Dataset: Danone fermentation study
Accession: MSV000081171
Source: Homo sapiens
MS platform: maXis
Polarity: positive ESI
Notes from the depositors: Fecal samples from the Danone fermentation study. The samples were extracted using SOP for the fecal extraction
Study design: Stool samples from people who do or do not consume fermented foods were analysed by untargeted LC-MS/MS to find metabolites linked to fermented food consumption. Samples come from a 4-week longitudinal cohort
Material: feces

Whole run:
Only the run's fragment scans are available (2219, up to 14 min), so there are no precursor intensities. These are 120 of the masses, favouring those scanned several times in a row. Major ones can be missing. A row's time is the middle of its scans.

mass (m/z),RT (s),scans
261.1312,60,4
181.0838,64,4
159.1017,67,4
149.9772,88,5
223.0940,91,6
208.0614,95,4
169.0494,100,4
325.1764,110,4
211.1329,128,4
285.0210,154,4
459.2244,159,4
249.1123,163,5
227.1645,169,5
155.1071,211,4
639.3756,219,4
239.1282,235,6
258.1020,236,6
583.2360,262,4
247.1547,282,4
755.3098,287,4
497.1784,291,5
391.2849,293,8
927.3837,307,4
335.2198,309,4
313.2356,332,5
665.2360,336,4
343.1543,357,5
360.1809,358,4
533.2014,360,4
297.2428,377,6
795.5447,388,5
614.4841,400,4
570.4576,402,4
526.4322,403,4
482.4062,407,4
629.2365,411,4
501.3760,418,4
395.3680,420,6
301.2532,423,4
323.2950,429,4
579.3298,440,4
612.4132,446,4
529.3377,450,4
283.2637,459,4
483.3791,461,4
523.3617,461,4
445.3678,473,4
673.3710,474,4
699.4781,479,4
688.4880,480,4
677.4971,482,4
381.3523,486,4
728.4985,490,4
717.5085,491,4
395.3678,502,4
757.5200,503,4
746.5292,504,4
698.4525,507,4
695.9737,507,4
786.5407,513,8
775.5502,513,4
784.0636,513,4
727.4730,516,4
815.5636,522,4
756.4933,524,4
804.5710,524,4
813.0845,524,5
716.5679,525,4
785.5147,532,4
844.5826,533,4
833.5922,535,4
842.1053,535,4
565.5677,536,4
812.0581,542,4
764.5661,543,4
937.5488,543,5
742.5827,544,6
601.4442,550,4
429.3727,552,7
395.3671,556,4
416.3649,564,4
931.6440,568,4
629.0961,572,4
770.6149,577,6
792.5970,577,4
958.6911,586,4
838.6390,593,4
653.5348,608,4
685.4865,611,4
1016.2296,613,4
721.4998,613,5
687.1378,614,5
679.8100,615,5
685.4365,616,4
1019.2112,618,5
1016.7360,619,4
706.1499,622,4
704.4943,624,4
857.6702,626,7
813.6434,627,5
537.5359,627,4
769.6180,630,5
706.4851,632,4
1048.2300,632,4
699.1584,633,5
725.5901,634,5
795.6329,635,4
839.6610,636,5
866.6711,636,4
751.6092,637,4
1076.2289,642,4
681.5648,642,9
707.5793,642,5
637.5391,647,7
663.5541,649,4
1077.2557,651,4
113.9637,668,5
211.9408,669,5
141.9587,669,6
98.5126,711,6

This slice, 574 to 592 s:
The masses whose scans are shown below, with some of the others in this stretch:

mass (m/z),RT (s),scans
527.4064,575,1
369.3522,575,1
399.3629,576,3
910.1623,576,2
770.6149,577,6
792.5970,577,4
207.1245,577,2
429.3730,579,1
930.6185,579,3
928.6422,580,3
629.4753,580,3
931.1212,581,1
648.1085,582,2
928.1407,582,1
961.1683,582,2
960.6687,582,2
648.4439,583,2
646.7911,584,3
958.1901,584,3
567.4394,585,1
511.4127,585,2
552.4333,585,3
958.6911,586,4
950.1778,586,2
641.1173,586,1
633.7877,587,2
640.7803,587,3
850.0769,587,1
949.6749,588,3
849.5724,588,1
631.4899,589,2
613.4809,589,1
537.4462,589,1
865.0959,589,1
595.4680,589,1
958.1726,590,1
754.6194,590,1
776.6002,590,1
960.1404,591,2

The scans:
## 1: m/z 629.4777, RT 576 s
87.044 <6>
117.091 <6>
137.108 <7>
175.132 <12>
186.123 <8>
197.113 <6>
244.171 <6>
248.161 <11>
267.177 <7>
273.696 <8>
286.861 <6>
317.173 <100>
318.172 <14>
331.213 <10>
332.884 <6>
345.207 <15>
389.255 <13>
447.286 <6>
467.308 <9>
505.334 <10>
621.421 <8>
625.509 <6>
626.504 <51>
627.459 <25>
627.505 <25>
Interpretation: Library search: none. Formula: undetermined. By mass alone: 137.108 C8H13N2+, 87.044 C4H7O2+.

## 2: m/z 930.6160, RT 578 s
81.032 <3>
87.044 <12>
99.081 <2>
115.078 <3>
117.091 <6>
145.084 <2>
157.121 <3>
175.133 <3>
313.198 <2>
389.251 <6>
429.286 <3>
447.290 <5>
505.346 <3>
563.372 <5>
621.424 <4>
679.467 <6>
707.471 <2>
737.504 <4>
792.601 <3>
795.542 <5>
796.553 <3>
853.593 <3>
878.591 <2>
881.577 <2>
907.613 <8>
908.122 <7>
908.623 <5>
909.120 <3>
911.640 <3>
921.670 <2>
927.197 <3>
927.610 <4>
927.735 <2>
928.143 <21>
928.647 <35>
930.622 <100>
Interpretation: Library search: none. Formula: undetermined. By mass alone: 117.091 C6H13O2+, 99.081 C6H11O+, 87.044 C4H7O2+.

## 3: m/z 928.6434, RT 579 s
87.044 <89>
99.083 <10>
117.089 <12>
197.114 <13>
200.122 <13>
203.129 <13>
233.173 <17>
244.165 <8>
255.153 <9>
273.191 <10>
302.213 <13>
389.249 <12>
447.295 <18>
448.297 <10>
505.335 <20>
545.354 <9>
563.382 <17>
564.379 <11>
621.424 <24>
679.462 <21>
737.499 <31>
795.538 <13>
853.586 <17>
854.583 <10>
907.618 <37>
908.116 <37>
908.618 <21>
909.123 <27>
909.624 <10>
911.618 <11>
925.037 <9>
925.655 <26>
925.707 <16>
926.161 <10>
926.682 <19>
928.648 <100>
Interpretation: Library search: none. Formula: undetermined. Losses from the precursor: NH3 to 911.618. By mass alone: 87.044 C4H7O2+.

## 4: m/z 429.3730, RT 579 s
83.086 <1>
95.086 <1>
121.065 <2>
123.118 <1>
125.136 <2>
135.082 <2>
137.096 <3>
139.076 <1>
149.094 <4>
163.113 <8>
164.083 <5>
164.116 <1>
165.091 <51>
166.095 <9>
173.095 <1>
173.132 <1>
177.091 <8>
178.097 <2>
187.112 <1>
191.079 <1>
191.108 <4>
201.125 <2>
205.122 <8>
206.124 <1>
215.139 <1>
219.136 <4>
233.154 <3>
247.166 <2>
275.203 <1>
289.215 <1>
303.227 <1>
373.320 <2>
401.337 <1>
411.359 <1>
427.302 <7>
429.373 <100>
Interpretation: The ion is C29H49O2+. A better scan would help confirm this. (p = 0.97).
Peaks:
- 137.096 C9H13O+
- 164.083 C10H12O2+•
- 165.091 C10H13O2+
- 177.091 C11H13O2+
- 205.122 C13H17O2+
- 233.154 C15H21O2+
- 429.373 C29H49O2+ precursor

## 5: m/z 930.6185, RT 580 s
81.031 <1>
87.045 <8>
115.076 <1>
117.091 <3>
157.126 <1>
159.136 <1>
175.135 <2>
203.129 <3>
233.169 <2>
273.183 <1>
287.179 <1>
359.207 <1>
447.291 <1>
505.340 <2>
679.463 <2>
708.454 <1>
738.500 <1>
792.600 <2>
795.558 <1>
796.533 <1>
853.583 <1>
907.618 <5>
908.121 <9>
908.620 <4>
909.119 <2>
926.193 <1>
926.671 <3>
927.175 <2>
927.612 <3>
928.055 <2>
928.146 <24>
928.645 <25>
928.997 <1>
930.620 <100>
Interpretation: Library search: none. Formula: undetermined. By mass alone: 117.091 C6H13O2+, 115.076 C6H11O2+, 87.045 C4H7O2+.

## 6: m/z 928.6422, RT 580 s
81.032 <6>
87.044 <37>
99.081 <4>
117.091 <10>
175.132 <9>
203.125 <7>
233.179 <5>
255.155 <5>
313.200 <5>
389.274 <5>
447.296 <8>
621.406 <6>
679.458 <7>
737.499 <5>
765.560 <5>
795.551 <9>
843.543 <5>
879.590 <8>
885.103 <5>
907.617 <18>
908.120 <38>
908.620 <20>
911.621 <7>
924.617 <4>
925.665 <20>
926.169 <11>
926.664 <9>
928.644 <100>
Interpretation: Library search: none. Formula: undetermined. By mass alone: 99.081 C6H11O+, 87.044 C4H7O2+.

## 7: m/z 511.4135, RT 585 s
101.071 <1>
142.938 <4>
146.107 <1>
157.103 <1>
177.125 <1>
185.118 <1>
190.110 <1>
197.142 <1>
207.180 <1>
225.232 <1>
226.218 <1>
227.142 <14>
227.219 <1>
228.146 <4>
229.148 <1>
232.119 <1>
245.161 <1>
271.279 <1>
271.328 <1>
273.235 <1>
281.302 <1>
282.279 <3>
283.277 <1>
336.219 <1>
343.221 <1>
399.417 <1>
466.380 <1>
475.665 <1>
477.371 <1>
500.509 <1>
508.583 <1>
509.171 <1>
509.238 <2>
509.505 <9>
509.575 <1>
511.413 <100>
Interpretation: Ion formula probably C34H55O3+.

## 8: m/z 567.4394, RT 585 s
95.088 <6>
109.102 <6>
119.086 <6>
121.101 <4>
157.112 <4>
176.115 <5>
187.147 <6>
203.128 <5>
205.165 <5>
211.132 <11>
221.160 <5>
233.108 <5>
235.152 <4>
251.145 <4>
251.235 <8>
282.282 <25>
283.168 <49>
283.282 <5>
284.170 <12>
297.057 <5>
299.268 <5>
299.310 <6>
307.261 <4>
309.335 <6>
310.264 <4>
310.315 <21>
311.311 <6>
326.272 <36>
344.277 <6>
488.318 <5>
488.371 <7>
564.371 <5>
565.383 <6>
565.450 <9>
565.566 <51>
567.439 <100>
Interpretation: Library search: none. Formula: undetermined. By mass alone: 121.101 C9H13+, 119.086 C9H11+.

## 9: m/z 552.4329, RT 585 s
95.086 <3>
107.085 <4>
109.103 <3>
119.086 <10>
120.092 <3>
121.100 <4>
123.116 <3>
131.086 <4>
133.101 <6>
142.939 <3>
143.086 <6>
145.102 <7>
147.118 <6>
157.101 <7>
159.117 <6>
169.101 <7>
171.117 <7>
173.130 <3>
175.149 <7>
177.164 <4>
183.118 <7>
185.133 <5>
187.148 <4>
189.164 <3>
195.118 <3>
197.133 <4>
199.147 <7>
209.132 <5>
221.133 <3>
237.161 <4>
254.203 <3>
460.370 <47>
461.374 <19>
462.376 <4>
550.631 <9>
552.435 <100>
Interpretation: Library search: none. Formula: undetermined. By mass alone: 171.117 C13H15+, 169.101 C13H13+, 159.117 C12H15+, 157.101 C12H13+, 143.086 C11H11+, 133.101 C10H13+, 131.086 C10H11+, 123.116 C9H15+, 121.100 C9H13+, 119.086 C9H11+, 107.085 C8H11+, 95.086 C7H11+.

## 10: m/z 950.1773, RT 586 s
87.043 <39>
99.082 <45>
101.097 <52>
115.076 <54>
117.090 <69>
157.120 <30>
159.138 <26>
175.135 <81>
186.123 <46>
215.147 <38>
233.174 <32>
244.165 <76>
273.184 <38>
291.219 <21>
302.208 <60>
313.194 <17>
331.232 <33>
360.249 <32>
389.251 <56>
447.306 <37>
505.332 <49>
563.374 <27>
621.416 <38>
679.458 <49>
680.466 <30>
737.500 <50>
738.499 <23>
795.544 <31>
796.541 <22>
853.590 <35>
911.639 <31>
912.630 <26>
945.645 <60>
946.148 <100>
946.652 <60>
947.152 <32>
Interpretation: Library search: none. Formula: undetermined. By mass alone: 159.138 C9H19O2+, 115.076 C6H11O2+, 101.097 C6H13O+, 87.043 C4H7O2+.

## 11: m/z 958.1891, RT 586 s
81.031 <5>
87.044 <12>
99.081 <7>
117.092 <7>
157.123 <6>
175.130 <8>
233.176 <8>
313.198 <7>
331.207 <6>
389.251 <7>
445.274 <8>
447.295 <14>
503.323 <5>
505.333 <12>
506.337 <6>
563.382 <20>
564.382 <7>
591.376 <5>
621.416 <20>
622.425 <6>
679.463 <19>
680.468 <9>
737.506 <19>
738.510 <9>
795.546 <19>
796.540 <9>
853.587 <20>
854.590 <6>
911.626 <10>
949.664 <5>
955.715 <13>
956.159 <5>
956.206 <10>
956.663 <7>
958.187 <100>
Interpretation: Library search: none. Formula: undetermined. By mass alone: 117.092 C6H13O2+, 99.081 C6H11O+, 87.044 C4H7O2+.

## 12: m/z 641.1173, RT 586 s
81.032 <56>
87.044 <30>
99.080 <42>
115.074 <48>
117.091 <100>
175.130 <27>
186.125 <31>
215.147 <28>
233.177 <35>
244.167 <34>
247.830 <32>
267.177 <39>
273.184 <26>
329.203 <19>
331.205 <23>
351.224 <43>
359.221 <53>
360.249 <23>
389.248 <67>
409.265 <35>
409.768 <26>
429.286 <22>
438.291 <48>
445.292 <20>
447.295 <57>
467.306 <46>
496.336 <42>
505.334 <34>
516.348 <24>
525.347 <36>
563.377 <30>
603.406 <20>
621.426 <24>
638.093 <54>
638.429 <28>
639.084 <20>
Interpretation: Ion formula probably C30H25O16+. A better scan would help confirm this. Much of the strong signal is not assigned to this ion.

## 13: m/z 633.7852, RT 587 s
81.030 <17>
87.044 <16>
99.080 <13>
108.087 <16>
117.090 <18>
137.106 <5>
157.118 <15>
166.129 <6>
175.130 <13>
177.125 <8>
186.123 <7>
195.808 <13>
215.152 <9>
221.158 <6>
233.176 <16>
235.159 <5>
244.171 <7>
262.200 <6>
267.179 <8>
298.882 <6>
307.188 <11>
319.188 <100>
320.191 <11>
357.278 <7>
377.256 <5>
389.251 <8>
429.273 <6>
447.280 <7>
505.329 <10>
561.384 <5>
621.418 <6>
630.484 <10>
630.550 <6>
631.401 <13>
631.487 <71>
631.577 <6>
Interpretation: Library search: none. Formula: undetermined. By mass alone: 137.106 C8H13N2+, 87.044 C4H7O2+.

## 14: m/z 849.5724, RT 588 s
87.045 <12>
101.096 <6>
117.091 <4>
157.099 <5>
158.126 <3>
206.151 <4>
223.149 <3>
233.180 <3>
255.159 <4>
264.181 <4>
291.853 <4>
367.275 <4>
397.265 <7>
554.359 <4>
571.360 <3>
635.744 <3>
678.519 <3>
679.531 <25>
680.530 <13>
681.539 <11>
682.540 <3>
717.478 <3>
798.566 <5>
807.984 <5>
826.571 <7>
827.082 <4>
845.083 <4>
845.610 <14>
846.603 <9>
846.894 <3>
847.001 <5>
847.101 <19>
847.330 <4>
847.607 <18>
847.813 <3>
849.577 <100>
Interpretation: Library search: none. Formula: undetermined. By mass alone: 117.091 C6H13O2+, 101.096 C6H13O+.

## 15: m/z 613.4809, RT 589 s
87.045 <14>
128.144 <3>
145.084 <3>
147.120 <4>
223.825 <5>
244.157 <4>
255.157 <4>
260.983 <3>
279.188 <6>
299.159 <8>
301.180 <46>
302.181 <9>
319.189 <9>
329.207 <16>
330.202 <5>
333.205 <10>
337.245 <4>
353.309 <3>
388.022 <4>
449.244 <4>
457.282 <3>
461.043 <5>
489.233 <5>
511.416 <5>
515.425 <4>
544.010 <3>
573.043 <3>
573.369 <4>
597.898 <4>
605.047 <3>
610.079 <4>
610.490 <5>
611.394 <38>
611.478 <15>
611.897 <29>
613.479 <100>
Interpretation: Ion formula probably C39H65O5+. A better scan would help confirm this.

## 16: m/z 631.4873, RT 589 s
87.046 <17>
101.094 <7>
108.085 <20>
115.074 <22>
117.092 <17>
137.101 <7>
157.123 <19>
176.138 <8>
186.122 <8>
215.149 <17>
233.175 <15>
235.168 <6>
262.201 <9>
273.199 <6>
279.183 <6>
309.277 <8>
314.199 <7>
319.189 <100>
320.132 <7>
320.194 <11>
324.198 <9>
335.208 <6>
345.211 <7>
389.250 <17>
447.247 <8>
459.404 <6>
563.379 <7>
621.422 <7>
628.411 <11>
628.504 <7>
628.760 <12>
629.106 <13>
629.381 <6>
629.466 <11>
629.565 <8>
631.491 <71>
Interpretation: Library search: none. Formula: undetermined. By mass alone: 157.123 C9H17O2+.

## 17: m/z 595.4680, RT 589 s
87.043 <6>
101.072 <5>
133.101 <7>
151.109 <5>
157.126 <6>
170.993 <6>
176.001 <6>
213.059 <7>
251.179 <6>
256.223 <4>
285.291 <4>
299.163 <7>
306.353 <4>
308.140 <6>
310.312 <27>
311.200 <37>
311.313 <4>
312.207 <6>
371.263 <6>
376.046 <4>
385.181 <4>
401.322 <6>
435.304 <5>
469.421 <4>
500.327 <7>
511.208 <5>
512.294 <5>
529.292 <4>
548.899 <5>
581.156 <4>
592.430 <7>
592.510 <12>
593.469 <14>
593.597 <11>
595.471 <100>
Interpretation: Ion formula probably C39H63O4+. A better scan would help confirm this.

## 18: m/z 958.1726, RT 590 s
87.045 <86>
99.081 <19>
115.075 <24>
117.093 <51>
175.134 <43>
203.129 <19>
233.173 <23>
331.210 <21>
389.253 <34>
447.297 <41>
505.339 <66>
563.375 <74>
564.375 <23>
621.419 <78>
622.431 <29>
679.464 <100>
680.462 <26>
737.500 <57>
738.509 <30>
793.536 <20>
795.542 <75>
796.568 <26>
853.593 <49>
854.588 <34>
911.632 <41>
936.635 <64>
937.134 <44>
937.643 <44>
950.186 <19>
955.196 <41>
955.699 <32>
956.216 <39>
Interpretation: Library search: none. Formula: undetermined. By mass alone: 115.075 C6H11O2+, 99.081 C6H11O+, 87.045 C4H7O2+.

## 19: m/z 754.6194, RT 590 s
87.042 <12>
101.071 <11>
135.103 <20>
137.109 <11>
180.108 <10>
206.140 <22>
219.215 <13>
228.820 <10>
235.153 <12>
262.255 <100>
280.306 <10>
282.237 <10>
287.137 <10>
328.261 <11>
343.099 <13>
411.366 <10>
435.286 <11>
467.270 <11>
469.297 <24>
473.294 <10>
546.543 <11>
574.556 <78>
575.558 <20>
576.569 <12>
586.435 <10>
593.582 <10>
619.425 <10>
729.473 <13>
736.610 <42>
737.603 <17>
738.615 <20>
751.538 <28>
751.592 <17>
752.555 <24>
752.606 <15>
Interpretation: The ion is C44H84NO8+.

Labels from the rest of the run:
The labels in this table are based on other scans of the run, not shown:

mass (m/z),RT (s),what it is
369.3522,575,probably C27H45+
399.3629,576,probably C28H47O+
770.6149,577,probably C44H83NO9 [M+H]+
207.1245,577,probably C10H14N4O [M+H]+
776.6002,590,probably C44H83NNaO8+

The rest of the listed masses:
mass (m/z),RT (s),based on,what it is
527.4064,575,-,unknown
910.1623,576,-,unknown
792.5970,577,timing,probably [M+Na]+ of the molecule that gives 770.6149 (C44H83NO9)
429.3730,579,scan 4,probably C29H49O2+
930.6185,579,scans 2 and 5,unknown
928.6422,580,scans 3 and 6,unknown
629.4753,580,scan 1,unknown
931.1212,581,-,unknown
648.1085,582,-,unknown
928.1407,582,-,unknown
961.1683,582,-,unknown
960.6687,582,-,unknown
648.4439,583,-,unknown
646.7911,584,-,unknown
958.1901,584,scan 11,unknown
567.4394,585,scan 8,unknown
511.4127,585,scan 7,tentatively C34H55O3+
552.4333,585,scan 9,unknown
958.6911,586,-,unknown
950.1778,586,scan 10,unknown
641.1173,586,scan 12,tentatively C30H25O16+ (the spectrum may be mixed)
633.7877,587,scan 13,unknown
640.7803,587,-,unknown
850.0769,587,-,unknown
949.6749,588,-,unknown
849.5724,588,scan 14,unknown
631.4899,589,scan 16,unknown
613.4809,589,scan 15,tentatively C39H65O5+
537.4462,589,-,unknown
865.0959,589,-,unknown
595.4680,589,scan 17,tentatively C39H63O4+
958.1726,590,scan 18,unknown
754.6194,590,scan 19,probably C44H84NO8+
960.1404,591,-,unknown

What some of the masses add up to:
- At 577 s, 2 masses probably come from one molecule, C44H83NO9: 770.6149 [M+H]+ and 792.5970 [M+Na]+.